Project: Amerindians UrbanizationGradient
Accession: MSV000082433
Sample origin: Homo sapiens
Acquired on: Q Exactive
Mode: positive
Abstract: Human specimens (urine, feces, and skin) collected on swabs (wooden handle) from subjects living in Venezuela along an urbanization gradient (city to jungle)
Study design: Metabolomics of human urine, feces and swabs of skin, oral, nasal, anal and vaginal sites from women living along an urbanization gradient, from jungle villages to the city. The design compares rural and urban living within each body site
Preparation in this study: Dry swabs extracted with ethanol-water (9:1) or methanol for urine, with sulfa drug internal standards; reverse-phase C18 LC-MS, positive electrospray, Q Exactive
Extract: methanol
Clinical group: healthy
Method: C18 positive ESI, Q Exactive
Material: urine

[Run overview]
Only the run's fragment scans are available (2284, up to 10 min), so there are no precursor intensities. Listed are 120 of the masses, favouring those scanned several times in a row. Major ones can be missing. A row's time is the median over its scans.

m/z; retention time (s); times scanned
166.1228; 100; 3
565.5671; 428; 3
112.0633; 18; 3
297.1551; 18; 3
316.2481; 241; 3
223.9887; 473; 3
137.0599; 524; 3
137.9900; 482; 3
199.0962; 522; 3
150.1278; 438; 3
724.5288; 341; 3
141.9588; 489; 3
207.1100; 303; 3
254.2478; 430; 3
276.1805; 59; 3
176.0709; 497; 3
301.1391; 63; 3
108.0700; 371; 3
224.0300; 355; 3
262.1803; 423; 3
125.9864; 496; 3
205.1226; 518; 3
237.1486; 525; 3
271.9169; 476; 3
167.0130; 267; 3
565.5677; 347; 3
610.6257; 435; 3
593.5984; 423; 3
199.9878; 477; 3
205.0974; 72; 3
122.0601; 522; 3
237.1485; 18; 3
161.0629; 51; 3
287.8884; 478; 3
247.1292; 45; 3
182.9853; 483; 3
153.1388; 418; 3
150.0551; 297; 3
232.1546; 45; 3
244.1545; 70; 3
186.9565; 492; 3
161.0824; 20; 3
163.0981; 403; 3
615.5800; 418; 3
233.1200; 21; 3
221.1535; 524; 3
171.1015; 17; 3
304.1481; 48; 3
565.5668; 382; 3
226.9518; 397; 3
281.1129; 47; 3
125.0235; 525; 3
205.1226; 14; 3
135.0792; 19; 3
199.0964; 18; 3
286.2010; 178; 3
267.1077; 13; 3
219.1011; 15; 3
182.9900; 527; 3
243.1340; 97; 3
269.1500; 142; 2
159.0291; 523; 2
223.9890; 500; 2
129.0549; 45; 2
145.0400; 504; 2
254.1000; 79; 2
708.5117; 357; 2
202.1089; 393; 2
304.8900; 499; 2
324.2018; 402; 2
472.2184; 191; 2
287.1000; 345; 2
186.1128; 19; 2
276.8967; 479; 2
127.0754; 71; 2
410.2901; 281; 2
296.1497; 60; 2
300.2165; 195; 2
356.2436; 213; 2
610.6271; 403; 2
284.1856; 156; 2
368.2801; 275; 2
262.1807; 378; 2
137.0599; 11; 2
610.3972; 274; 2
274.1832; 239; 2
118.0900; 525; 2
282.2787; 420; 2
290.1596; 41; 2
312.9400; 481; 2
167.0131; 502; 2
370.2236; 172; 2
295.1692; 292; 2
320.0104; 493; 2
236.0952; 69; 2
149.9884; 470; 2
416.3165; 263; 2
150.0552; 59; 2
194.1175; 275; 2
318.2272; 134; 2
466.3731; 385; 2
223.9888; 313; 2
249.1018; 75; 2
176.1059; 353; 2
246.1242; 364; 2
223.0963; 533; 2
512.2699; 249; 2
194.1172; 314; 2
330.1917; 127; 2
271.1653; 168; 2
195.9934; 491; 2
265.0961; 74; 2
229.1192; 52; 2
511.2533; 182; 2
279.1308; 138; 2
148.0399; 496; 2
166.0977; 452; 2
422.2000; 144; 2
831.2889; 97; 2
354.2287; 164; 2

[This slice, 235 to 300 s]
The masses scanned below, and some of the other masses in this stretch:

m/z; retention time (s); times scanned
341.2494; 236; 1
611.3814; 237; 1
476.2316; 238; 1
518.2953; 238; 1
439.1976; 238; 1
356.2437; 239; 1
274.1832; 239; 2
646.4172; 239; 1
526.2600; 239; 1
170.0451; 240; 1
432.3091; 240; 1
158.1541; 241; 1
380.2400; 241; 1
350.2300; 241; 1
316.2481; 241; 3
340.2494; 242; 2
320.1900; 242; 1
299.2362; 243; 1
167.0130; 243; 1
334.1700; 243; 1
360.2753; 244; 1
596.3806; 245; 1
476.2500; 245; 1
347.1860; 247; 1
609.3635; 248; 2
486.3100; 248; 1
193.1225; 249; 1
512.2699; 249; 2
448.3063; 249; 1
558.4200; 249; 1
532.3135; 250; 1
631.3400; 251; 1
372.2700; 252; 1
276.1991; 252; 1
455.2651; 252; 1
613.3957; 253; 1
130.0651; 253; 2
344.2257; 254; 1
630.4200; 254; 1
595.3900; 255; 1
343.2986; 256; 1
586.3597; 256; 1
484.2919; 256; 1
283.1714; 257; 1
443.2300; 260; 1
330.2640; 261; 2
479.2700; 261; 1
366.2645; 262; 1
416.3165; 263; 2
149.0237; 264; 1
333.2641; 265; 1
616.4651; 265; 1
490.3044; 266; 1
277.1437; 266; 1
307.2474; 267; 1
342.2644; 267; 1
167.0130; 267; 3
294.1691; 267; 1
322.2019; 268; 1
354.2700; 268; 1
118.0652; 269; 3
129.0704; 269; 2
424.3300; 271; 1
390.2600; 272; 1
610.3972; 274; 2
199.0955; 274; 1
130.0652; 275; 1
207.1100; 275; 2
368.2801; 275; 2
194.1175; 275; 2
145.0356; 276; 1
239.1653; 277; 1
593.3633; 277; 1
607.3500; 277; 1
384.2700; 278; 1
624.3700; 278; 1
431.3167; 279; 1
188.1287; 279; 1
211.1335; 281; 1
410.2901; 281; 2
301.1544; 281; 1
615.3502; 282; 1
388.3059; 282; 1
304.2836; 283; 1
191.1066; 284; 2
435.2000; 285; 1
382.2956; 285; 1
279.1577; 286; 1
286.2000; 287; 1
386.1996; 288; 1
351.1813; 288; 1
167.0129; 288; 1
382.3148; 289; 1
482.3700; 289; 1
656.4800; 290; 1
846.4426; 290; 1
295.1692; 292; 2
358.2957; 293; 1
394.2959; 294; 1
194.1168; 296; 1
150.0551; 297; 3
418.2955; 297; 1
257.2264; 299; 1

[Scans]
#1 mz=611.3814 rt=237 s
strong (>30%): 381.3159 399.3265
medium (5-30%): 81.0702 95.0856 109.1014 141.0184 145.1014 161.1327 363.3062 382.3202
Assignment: Composition C33H55O10+; not identified further. (p = 0.93). Likely class: Steroids and steroid derivatives.
Peaks:
399.3265 = C27H43O2+
381.3159 = C27H41O+
161.1327 = C12H17+
145.1014 = C11H13+
141.0184 = C6H5O4+
109.1014 = C8H13+
95.0856 = C7H11+
81.0702 = C6H9+

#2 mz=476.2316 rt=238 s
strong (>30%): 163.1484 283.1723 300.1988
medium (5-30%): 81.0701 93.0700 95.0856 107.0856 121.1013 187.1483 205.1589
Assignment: Losses from the precursor: C6H8O6 to 300.1988. Small ions: 163.1484 C12H19+, 121.1013 C9H13+, 107.0856 C8H11+, 95.0856 C7H11+, 93.0700 C7H9+, 81.0701 C6H9+. Candidate ion formulas, none certain: C22H38NO8S+ 0.42.

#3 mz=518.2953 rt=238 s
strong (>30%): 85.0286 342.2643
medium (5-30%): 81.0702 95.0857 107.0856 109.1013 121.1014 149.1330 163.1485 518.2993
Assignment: Losses from the precursor: C6H8O6 to 342.2643. Candidate ion formulas, none certain: C25H44NO10+ 0.66; C29H44NO5S+ 0.13. If C25H44NO10+: assigned ions: 342.2643 C19H36NO4+, 163.1485 C12H19+, 149.1330 C11H17+, 121.1014 C9H13+, 109.1013 C8H13+, 107.0856 C8H11+, 95.0857 C7H11+, 85.0286 C4H5O2+, 81.0702 C6H9+.

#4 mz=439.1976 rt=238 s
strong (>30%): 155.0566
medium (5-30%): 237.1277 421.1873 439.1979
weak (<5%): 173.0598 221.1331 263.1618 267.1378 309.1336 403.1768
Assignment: C23H27N4O5+; most likely C23H26N4O5 as [M+H]+. No structure assigned. (p = 0.76).
Peaks:
439.1979 = C23H27N4O5+ (precursor)
421.1873 = C23H25N4O4+ loss of H2O
267.1378 = C18H19O2+ loss of C5H8N4O3
237.1277 = C17H17O+
155.0566 = C5H7N4O2+

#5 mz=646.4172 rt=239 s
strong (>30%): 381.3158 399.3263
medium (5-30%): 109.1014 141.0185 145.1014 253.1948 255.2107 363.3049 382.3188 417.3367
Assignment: C33H60NO11+; most likely C33H56O11 as [M+NH4]+. No structure assigned.

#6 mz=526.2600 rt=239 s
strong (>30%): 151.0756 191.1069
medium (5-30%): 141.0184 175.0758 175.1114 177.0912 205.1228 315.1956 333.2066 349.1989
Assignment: Candidate ion formulas, none certain: C33H36NO5+ 0.58. If C33H36NO5+: fragments: 333.2066 C20H29O4+, 315.1956 C20H27O3+, 205.1228 C13H17O2+, 191.1069 C12H15O2+, 177.0912 C11H13O2+, 175.1114 C12H15O+, 175.0758 C11H11O2+, 151.0756 C9H11O2+, 141.0184 C6H5O4+.

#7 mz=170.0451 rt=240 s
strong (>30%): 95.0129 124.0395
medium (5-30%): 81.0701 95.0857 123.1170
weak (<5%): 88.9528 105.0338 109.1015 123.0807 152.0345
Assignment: Likely N-(2-furoyl)glycine, O=C(O)CNC(=O)c1ccco1 or a close isomer (C7H7NO4, [M+H]+). (p = 0.78).
Peaks:
124.0395 = C6H6NO2+ loss of CH2O2
95.0129 = C5H3O2+ loss of C2H5NO2
Chance of each structure for C7H7NO4 [M+H]+:
N-(2-furoyl)glycine, O=C(O)CNC(=O)c1ccco1: 0.42
other: 0.58

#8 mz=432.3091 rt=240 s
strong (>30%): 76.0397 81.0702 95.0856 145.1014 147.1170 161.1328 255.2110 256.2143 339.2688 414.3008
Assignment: Composition C26H42NO4+; not identified further. (p = 1.00). Likely class: Steroids and steroid derivatives.
Peaks:
414.3008 = C26H40NO3+ loss of H2O
339.2688 = C24H35O+ loss of C2H7NO3
255.2110 = C19H27+ loss of C7H15NO4
161.1328 = C12H17+
147.1170 = C11H15+
145.1014 = C11H13+
95.0856 = C7H11+
81.0702 = C6H9+
76.0397 = C2H6NO2+

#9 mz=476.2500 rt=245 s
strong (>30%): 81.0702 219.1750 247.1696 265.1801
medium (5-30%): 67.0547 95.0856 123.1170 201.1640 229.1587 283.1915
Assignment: C22H38NO10+; most likely C22H34O10 as [M+NH4]+. No structure assigned. (p = 0.97).
Peaks:
283.1915 = C16H27O4+ loss of C6H11NO6
265.1801 = C16H25O3+
247.1696 = C16H23O2+
229.1587 = C16H21O+
219.1750 = C15H23O+
201.1640 = C15H21+
123.1170 = C9H15+
95.0856 = C7H11+
81.0702 = C6H9+
67.0547 = C5H7+

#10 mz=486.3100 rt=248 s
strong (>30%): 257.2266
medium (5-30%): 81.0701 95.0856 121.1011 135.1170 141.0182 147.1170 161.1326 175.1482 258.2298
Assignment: C25H44NO8+; most likely C25H40O8 as [M+NH4]+. No structure assigned. (p = 0.95). Likely class: Steroids and steroid derivatives.
Peaks:
257.2266 = C19H29+
175.1482 = C13H19+
161.1326 = C12H17+
147.1170 = C11H15+
141.0182 = C6H5O4+
135.1170 = C10H15+
121.1011 = C9H13+
95.0856 = C7H11+
81.0701 = C6H9+
Chance of each structure for C25H40O8 [M+NH4]+:
Androstanediol glucuronide, CC12CCC3C(CCC4CC(OC5OC(C(=O)O)C(O)C(O)C5O)CCC43C)C1CCC2O: 0.45
3alpha-hydroxy-5alpha-androstane 17-O-(beta-glucuronate), CC12CCC(O)CC1CCC1C2CCC2(C)C(OC3OC(C(=O)O)C(O)C(O)C3O)CCC12: 0.22
3,17-Androstanediol glucuronide, CC12CCC3C(CCC4CC(OC(=O)C5OC(O)C(O)C(O)C5O)CCC43C)C1CCC2O: 0.05
CC12CCC(O)CC1CCC1C2CCC2(C)C(OC3C(O)OC(C(=O)O)C(O)C3O)CCC12: 0.04
other: 0.24

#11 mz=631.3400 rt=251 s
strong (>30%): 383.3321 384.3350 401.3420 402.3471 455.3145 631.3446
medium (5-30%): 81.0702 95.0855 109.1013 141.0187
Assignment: Small ions: 141.0187 C6H5O4+, 109.1013 C8H13+, 95.0855 C7H11+, 81.0702 C6H9+.

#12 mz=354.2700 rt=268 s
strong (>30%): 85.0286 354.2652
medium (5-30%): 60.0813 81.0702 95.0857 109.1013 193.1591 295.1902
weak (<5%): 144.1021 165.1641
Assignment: Small ions: 109.1013 C8H13+, 95.0857 C7H11+, 85.0286 C4H5O2+, 81.0702 C6H9+, 60.0813 C3H10N+. Commonly read as 85.0286 (the acylcarnitine marker), though other structures fit.

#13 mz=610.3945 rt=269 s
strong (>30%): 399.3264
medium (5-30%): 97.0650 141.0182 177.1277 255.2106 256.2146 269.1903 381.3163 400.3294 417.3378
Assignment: C33H56NO9+; most likely C33H52O9 as [M+NH4]+. No structure assigned. (p = 0.87). Likely class: Steroids and steroid derivatives. A better scan would help confirm this.
Peaks:
417.3378 = C27H45O3+ loss of C6H11NO6
399.3264 = C27H43O2+
381.3163 = C27H41O+
269.1903 = C19H25O+
255.2106 = C19H27+
177.1277 = C12H17O+
141.0182 = C6H5O4+
97.0650 = C6H9O+

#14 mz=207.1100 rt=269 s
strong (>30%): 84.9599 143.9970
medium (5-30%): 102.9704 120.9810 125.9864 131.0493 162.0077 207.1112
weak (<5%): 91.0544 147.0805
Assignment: Tentative composition C9H16N2NaO2+. This ion alone may not settle the call. Some main peaks are unassigned, so the spectrum may be mixed.

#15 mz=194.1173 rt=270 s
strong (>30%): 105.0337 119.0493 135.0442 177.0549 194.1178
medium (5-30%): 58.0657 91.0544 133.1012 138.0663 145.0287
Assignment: Tentative composition C11H16NO2+. (p = 0.57).
Peaks:
194.1178 = C11H16NO2+ (precursor)
135.0442 = C8H7O2+ loss of C3H9N
133.1012 = C10H13+ loss of CH3NO2
119.0493 = C8H7O+ loss of C3H9NO
105.0337 = C7H5O+ loss of C4H11NO
91.0544 = C7H7+ loss of C4H9NO2
58.0657 = C3H8N+ loss of C8H8O2

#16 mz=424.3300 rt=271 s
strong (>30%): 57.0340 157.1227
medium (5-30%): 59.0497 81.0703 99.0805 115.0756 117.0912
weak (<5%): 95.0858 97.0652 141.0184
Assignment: [M+NH4]+ of C21H42O7; best candidate, uncertain: C=CCOCC(C)OCC(C)OCC(C)OCC(C)OCC(C)OCC(C)O. (p = 0.61). Likely class: Organooxygen compounds.
Peaks:
157.1227 = C9H17O2+
141.0184 = C6H5O4+
117.0912 = C6H13O2+
115.0756 = C6H11O2+
99.0805 = C6H11O+
97.0652 = C6H9O+
95.0858 = C7H11+
81.0703 = C6H9+
59.0497 = C3H7O+
57.0340 = C3H5O+
Chance of each structure for C21H42O7 [M+NH4]+:
C=CCOCC(C)OCC(C)OCC(C)OCC(C)OCC(C)OCC(C)O: 0.61
C=CCOC(C)COC(C)COC(C)COC(C)COC(C)COC(C)CO (in silico): 0.03
other: 0.36

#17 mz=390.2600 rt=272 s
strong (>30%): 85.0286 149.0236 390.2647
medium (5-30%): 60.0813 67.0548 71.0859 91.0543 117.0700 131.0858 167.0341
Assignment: Small ions: 131.0858 C10H11+, 117.0700 C9H9+, 91.0543 C7H7+, 85.0286 C4H5O2+, 71.0859 C5H11+, 67.0548 C5H7+, 60.0813 C3H10N+. Commonly read as 91.0543 (benzyl or tropylium), 85.0286 (the acylcarnitine marker), though other structures fit.

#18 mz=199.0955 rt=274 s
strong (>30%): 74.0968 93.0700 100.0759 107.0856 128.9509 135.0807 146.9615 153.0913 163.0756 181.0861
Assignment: C10H15O4+; most likely C10H14O4 as [M+H]+. No structure assigned. (p = 0.87).
Peaks:
181.0861 = C10H13O3+ loss of H2O
163.0756 = C10H11O2+ loss of 2 H2O
153.0913 = C9H13O2+ loss of CH2O2
135.0807 = C9H11O+ loss of CH2O2 + H2O
107.0856 = C8H11+ loss of C2H4O4
93.0700 = C7H9+ loss of C3H6O4

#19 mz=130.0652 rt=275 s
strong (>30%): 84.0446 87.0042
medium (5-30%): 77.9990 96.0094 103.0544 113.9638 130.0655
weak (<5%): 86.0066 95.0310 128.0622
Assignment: Tentative composition C9H8N+. Some main peaks are unassigned, so the spectrum may be mixed.

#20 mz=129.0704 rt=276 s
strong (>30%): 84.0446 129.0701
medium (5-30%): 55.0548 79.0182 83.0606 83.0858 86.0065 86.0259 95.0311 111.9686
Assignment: Tentative composition C10H9+. Some main peaks are unassigned, so the spectrum may be mixed.

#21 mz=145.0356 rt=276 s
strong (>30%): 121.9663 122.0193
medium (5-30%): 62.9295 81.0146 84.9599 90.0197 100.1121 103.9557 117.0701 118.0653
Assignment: Unknown.

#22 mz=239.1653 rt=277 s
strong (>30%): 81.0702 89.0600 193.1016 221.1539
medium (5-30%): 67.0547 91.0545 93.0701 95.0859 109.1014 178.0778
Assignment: Composition C14H23O3+; not identified further. (p = 0.90).
Peaks:
221.1539 = C14H21O2+ loss of H2O
109.1014 = C8H13+ loss of C6H10O3
95.0859 = C7H11+ loss of C7H12O3
93.0701 = C7H9+ loss of C7H14O3
91.0545 = C7H7+ loss of C7H16O3
81.0702 = C6H9+ loss of C8H14O3
67.0547 = C5H7+ loss of C9H16O3

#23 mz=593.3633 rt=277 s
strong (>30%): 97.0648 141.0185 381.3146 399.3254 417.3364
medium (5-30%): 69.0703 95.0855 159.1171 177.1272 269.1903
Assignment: Small ions: 159.1171 C12H15+, 95.0855 C7H11+, 69.0703 C5H9+. Candidate ion formulas, none certain: C40H49O4+ 0.46.

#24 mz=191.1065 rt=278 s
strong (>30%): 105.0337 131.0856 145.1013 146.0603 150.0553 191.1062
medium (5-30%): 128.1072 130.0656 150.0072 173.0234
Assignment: Tentative composition C12H15O2+. A better scan would help confirm this. Some main peaks are unassigned, so the spectrum may be mixed.

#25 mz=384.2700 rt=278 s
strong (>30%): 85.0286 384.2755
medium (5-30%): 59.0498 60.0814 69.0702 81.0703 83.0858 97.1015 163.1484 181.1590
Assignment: Small ions: 163.1484 C12H19+, 97.1015 C7H13+, 85.0286 C4H5O2+, 83.0858 C6H11+, 81.0703 C6H9+, 69.0702 C5H9+, 60.0814 C3H10N+, 59.0498 C3H7O+. Commonly read as 85.0286 (the acylcarnitine marker), though other structures fit.

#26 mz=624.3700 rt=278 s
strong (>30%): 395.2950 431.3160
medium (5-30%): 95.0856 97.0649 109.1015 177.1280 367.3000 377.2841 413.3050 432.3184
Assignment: Small ions: 109.1015 C8H13+, 97.0649 C6H9O+, 95.0856 C7H11+.

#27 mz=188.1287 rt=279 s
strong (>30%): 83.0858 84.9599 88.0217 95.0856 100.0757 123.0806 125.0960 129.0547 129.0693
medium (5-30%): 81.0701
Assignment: Tentative composition C9H18NO3+. (p = 0.85).
Peaks:
129.0547 = C6H9O3+ loss of C3H9N
125.0960 = C8H13O+ loss of CH5NO2
123.0806 = C8H11O+
100.0757 = C5H10NO+ loss of C4H8O2
95.0856 = C7H11+ loss of C2H7NO3
83.0858 = C6H11+ loss of C3H7NO3
81.0701 = C6H9+ loss of C3H9NO3

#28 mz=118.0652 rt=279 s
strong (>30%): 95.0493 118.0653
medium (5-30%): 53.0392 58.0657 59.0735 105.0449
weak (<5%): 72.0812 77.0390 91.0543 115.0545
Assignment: Composition C8H8N+; not identified further.

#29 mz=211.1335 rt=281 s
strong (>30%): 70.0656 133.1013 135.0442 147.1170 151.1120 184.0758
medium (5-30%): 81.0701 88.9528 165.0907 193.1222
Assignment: Losses from the precursor: H2O to 193.1222, C2H6O to 165.0907, C2H4O2 to 151.1120, CH2O2 + H2O to 147.1170. Small ions: 151.1120 C10H15O+, 147.1170 C11H15+, 133.1013 C10H13+, 81.0701 C6H9+.

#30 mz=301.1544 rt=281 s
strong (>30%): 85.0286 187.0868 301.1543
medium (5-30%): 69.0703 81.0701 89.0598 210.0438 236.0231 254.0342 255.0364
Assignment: Small ions: 89.0598 C4H9O2+, 85.0286 C4H5O2+, 81.0701 C6H9+, 69.0703 C5H9+. Candidate ion formulas, none certain: C17H21N2O3+ 0.32.

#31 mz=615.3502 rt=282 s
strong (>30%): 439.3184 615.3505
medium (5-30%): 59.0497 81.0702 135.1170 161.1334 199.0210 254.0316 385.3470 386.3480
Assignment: [M+Na]+ of C33H52O9; a weak lead is C=C1CCC(O)CC1=CC=C1CCCC2(C)C1CCC2C(C)CCC(OC1OC(C(=O)O)C(O)C(O)C1O)C(C)(C)O or something close to it. (p = 0.50).
Peaks:
615.3505 = C33H52NaO9+ (precursor)
439.3184 = C27H44NaO3+ loss of C6H8O6
385.3470 = C27H45O+
199.0210 = C6H8NaO6+
161.1334 = C12H17+
135.1170 = C10H15+
81.0702 = C6H9+
59.0497 = C3H7O+
Chance of each structure for C33H52O9 [M+Na]+:
C=C1CCC(O)CC1=CC=C1CCCC2(C)C1CCC2C(C)CCC(OC1OC(C(=O)O)C(O)C(O)C1O)C(C)(C)O: 0.34
other: 0.66

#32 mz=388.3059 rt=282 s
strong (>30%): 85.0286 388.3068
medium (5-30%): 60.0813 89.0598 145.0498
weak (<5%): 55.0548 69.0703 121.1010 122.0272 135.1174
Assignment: Lipid: CAR 14:0;O (C21H41NO5, [M+H]+).
Peaks:
388.3068 = C21H42NO5+ (precursor)
145.0498 = C6H9O4+
85.0286 = C4H5O2+
60.0813 = C3H10N+

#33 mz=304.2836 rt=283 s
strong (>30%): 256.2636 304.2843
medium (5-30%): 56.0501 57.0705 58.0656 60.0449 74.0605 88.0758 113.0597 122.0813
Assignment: [M+H]+ of C17H37NO3; a weak lead is N,N-bis(2-hydroxyethyl)tridecan-1-amine oxide, CCCCCCCCCCCCC[N+]([O-])(CCO)CCO or something close to it. (p = 0.56). Likely class: Organonitrogen compounds.
Peaks:
304.2843 = C17H38NO3+ (precursor)
256.2636 = C16H34NO+ loss of CH4O2
122.0813 = C4H12NO3+ loss of C13H26
113.0597 = C6H9O2+
88.0758 = C4H10NO+
74.0605 = C3H8NO+
60.0449 = C2H6NO+
58.0656 = C3H8N+
57.0705 = C4H9+
56.0501 = C3H6N+

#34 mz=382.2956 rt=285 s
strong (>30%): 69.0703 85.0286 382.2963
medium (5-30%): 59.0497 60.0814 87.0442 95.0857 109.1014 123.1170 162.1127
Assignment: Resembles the [M+H]+ spectrum of CAR 18:2 (m/z 424.3421); the precursor differs by -C3H6. That gives C22H39NO4 ([M+H]+). The link is tentative.
Peaks:
382.2963 = C22H40NO4+ (precursor)
123.1170 = C9H15+
109.1014 = C8H13+
95.0857 = C7H11+
85.0286 = C4H5O2+
69.0703 = C5H9+
60.0814 = C3H10N+

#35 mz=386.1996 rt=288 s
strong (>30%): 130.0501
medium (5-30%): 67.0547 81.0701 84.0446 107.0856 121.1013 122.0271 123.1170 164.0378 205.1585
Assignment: C19H32NO5S+; most likely C19H31NO5S as [M+H]+. No structure assigned. (p = 0.80). Likely class: Carboxylic acids and derivatives.
Peaks:
205.1585 = C14H21O+ loss of C5H11NO4S
164.0378 = C5H10NO3S+
130.0501 = C5H8NO3+
123.1170 = C9H15+
122.0271 = C3H8NO2S+
121.1013 = C9H13+
107.0856 = C8H11+
84.0446 = C4H6NO+
81.0701 = C6H9+
67.0547 = C5H7+

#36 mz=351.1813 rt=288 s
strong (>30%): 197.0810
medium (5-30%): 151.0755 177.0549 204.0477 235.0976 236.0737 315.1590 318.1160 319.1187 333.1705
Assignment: Tentative composition C19H27O6+. (p = 0.54).
Peaks:
333.1705 = C19H25O5+ loss of H2O
315.1590 = C19H23O4+ loss of 2 H2O
235.0976 = C13H15O4+ loss of C6H12O2
197.0810 = C10H13O4+ loss of C9H14O2
177.0549 = C10H9O3+ loss of C9H18O3
151.0755 = C9H11O2+

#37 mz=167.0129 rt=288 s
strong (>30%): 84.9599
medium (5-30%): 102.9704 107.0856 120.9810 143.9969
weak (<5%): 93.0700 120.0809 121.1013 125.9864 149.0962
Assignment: Reads as inorganic or metal-containing ion. (p = 0.80)

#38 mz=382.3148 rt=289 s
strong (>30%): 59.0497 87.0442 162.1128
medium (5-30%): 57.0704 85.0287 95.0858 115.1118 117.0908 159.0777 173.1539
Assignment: Small ions: 173.1539 C10H21O2+, 162.1128 C7H16NO3+, 95.0858 C7H11+, 87.0442 C4H7O2+, 85.0287 C4H5O2+, 59.0497 C3H7O+, 57.0704 C4H9+.

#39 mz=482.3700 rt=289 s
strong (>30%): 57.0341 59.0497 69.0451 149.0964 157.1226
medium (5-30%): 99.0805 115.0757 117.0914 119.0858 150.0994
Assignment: Tentative composition C24H52NO8+. (p = 0.69).
Peaks:
157.1226 = C9H17O2+
149.0964 = C10H13O+
119.0858 = C9H11+
117.0914 = C6H13O2+
115.0757 = C6H11O2+
99.0805 = C6H11O+
59.0497 = C3H7O+
57.0341 = C3H5O+
Chance of each structure for C24H48O8 [M+NH4]+:
C=CCOCC(C)OCC(C)OCC(C)OCC(C)OCC(C)OCC(C)OCC(C)O (in silico): 0.15
other: 0.85

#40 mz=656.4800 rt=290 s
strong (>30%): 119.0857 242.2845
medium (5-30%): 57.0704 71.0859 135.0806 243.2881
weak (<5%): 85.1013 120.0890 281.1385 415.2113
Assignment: Small ions: 135.0806 C9H11O+, 119.0857 C9H11+, 71.0859 C5H11+, 57.0704 C4H9+.

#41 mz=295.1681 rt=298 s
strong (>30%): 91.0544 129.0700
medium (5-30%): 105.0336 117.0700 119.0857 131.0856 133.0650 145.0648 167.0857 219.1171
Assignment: Tentative composition C20H23O2+. (p = 0.74).
Peaks:
219.1171 = C17H15+ loss of C3H8O2
167.0857 = C13H11+ loss of C7H12O2
145.0648 = C10H9O+ loss of C10H14O
133.0650 = C9H9O+ loss of C11H14O
131.0856 = C10H11+ loss of C10H12O2
129.0700 = C10H9+ loss of C10H14O2
119.0857 = C9H11+ loss of C11H12O2
117.0700 = C9H9+ loss of C11H14O2
105.0336 = C7H5O+ loss of C13H18O
91.0544 = C7H7+

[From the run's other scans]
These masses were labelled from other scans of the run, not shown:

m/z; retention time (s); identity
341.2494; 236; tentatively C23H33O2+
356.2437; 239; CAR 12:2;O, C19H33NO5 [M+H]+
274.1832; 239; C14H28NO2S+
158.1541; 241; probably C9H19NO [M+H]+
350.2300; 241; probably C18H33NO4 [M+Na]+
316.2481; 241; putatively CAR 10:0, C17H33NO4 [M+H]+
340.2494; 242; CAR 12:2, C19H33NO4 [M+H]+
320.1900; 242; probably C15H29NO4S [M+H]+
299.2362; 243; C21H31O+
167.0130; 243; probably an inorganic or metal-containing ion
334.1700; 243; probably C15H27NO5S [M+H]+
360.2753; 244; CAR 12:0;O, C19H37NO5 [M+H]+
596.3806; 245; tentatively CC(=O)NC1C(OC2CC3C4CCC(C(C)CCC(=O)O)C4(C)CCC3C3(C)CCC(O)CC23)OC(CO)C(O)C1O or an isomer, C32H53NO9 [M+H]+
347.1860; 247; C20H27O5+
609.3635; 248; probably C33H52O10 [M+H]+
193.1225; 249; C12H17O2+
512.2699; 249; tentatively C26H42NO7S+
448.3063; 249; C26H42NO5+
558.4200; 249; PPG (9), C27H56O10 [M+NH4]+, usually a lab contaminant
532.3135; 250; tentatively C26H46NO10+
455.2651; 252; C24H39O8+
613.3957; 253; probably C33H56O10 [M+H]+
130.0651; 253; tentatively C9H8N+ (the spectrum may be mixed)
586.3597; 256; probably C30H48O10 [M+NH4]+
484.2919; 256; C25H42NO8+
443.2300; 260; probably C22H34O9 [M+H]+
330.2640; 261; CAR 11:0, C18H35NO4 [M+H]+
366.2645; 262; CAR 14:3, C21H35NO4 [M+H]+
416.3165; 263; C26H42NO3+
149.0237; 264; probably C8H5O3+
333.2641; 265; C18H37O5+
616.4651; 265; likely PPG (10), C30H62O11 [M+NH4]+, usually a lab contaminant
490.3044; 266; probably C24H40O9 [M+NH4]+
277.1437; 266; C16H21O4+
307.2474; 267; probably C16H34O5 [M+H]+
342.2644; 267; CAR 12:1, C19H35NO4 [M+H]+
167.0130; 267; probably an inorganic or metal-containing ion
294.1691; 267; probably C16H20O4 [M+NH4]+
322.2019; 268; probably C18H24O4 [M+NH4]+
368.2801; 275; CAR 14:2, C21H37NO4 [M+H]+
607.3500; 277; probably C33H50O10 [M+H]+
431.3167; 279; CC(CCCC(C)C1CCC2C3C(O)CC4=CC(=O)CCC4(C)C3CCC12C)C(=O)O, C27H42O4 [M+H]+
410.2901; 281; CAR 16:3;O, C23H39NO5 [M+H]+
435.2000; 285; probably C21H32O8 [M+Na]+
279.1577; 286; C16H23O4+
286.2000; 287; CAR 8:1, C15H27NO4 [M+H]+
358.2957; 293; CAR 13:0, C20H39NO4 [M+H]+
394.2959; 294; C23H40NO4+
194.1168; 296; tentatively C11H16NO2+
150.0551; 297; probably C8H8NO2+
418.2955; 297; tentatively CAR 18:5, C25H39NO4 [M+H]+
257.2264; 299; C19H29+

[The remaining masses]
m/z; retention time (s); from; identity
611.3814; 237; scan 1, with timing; probably [M+H-H2O]+ of the molecule that gives 646.4172 (C33H56O11)
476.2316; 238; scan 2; unlabelled
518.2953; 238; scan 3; unlabelled
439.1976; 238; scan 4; probably C23H26N4O5 [M+H]+
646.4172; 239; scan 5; probably C33H56O11 [M+NH4]+
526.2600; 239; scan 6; unlabelled
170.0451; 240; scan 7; likely N-(2-furoyl)glycine or an isomer, C7H7NO4 [M+H]+
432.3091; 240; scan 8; C26H42NO4+
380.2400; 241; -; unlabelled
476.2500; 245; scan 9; probably C22H34O10 [M+NH4]+
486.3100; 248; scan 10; probably C25H40O8 [M+NH4]+
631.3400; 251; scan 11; unlabelled
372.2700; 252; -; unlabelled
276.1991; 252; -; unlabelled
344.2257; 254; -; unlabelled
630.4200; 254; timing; probably [M+NH4]+ of the molecule that gives 613.3957 (C33H56O10)
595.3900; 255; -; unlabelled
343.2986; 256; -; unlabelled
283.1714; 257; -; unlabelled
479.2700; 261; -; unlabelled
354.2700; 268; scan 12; unlabelled
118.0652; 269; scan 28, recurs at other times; probably C8H8N+ (perhaps background, or a peak's tail)
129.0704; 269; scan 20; tentatively C10H9+ (the spectrum may be mixed)
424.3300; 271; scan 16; tentatively C=CCOCC(C)OCC(C)OCC(C)OCC(C)OCC(C)OCC(C)O, C21H42O7 [M+NH4]+, usually a lab contaminant
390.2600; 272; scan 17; unlabelled
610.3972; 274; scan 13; probably C33H52O9 [M+NH4]+
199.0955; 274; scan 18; probably C10H14O4 [M+H]+
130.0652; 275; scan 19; tentatively C9H8N+ (the spectrum may be mixed)
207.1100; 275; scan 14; tentatively C9H16N2NaO2+ (the spectrum may be mixed)
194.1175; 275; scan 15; tentatively C11H16NO2+
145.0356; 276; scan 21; unlabelled
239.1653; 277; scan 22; C14H23O3+
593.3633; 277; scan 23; unlabelled
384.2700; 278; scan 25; unlabelled
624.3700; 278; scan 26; unlabelled
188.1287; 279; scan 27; tentatively C9H18NO3+
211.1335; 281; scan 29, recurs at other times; unlabelled (perhaps background, or a peak's tail)
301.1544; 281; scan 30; unlabelled
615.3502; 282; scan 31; tentatively C=C1CCC(O)CC1=CC=C1CCCC2(C)C1CCC2C(C)CCC(OC1OC(C(=O)O)C(O)C(O)C1O)C(C)(C)O or an isomer, C33H52O9 [M+Na]+
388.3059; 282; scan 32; CAR 14:0;O, C21H41NO5 [M+H]+
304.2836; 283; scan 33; tentatively N,N-bis(2-hydroxyethyl)tridecan-1-amine oxide or an isomer, C17H37NO3 [M+H]+, usually a lab contaminant
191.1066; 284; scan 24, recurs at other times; tentatively C12H15O2+ (the spectrum may be mixed) (perhaps background, or a peak's tail)
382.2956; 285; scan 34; probably C22H39NO4 [M+H]+
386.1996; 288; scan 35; probably C19H31NO5S [M+H]+
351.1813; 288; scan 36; tentatively C19H27O6+
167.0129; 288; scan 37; probably an inorganic or metal-containing ion
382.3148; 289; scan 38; unlabelled
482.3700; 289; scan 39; tentatively C24H52NO8+
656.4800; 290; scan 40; unlabelled
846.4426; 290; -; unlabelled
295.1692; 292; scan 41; tentatively C20H23O2+

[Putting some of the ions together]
- At 239 s, 2 masses probably come from one molecule, C33H56O11: 646.4172 [M+NH4]+ and 611.3814 [M+H-H2O]+.
- At 253 s, 2 masses probably come from one molecule, C33H56O10: 613.3957 [M+H]+ and 630.4200 [M+NH4]+.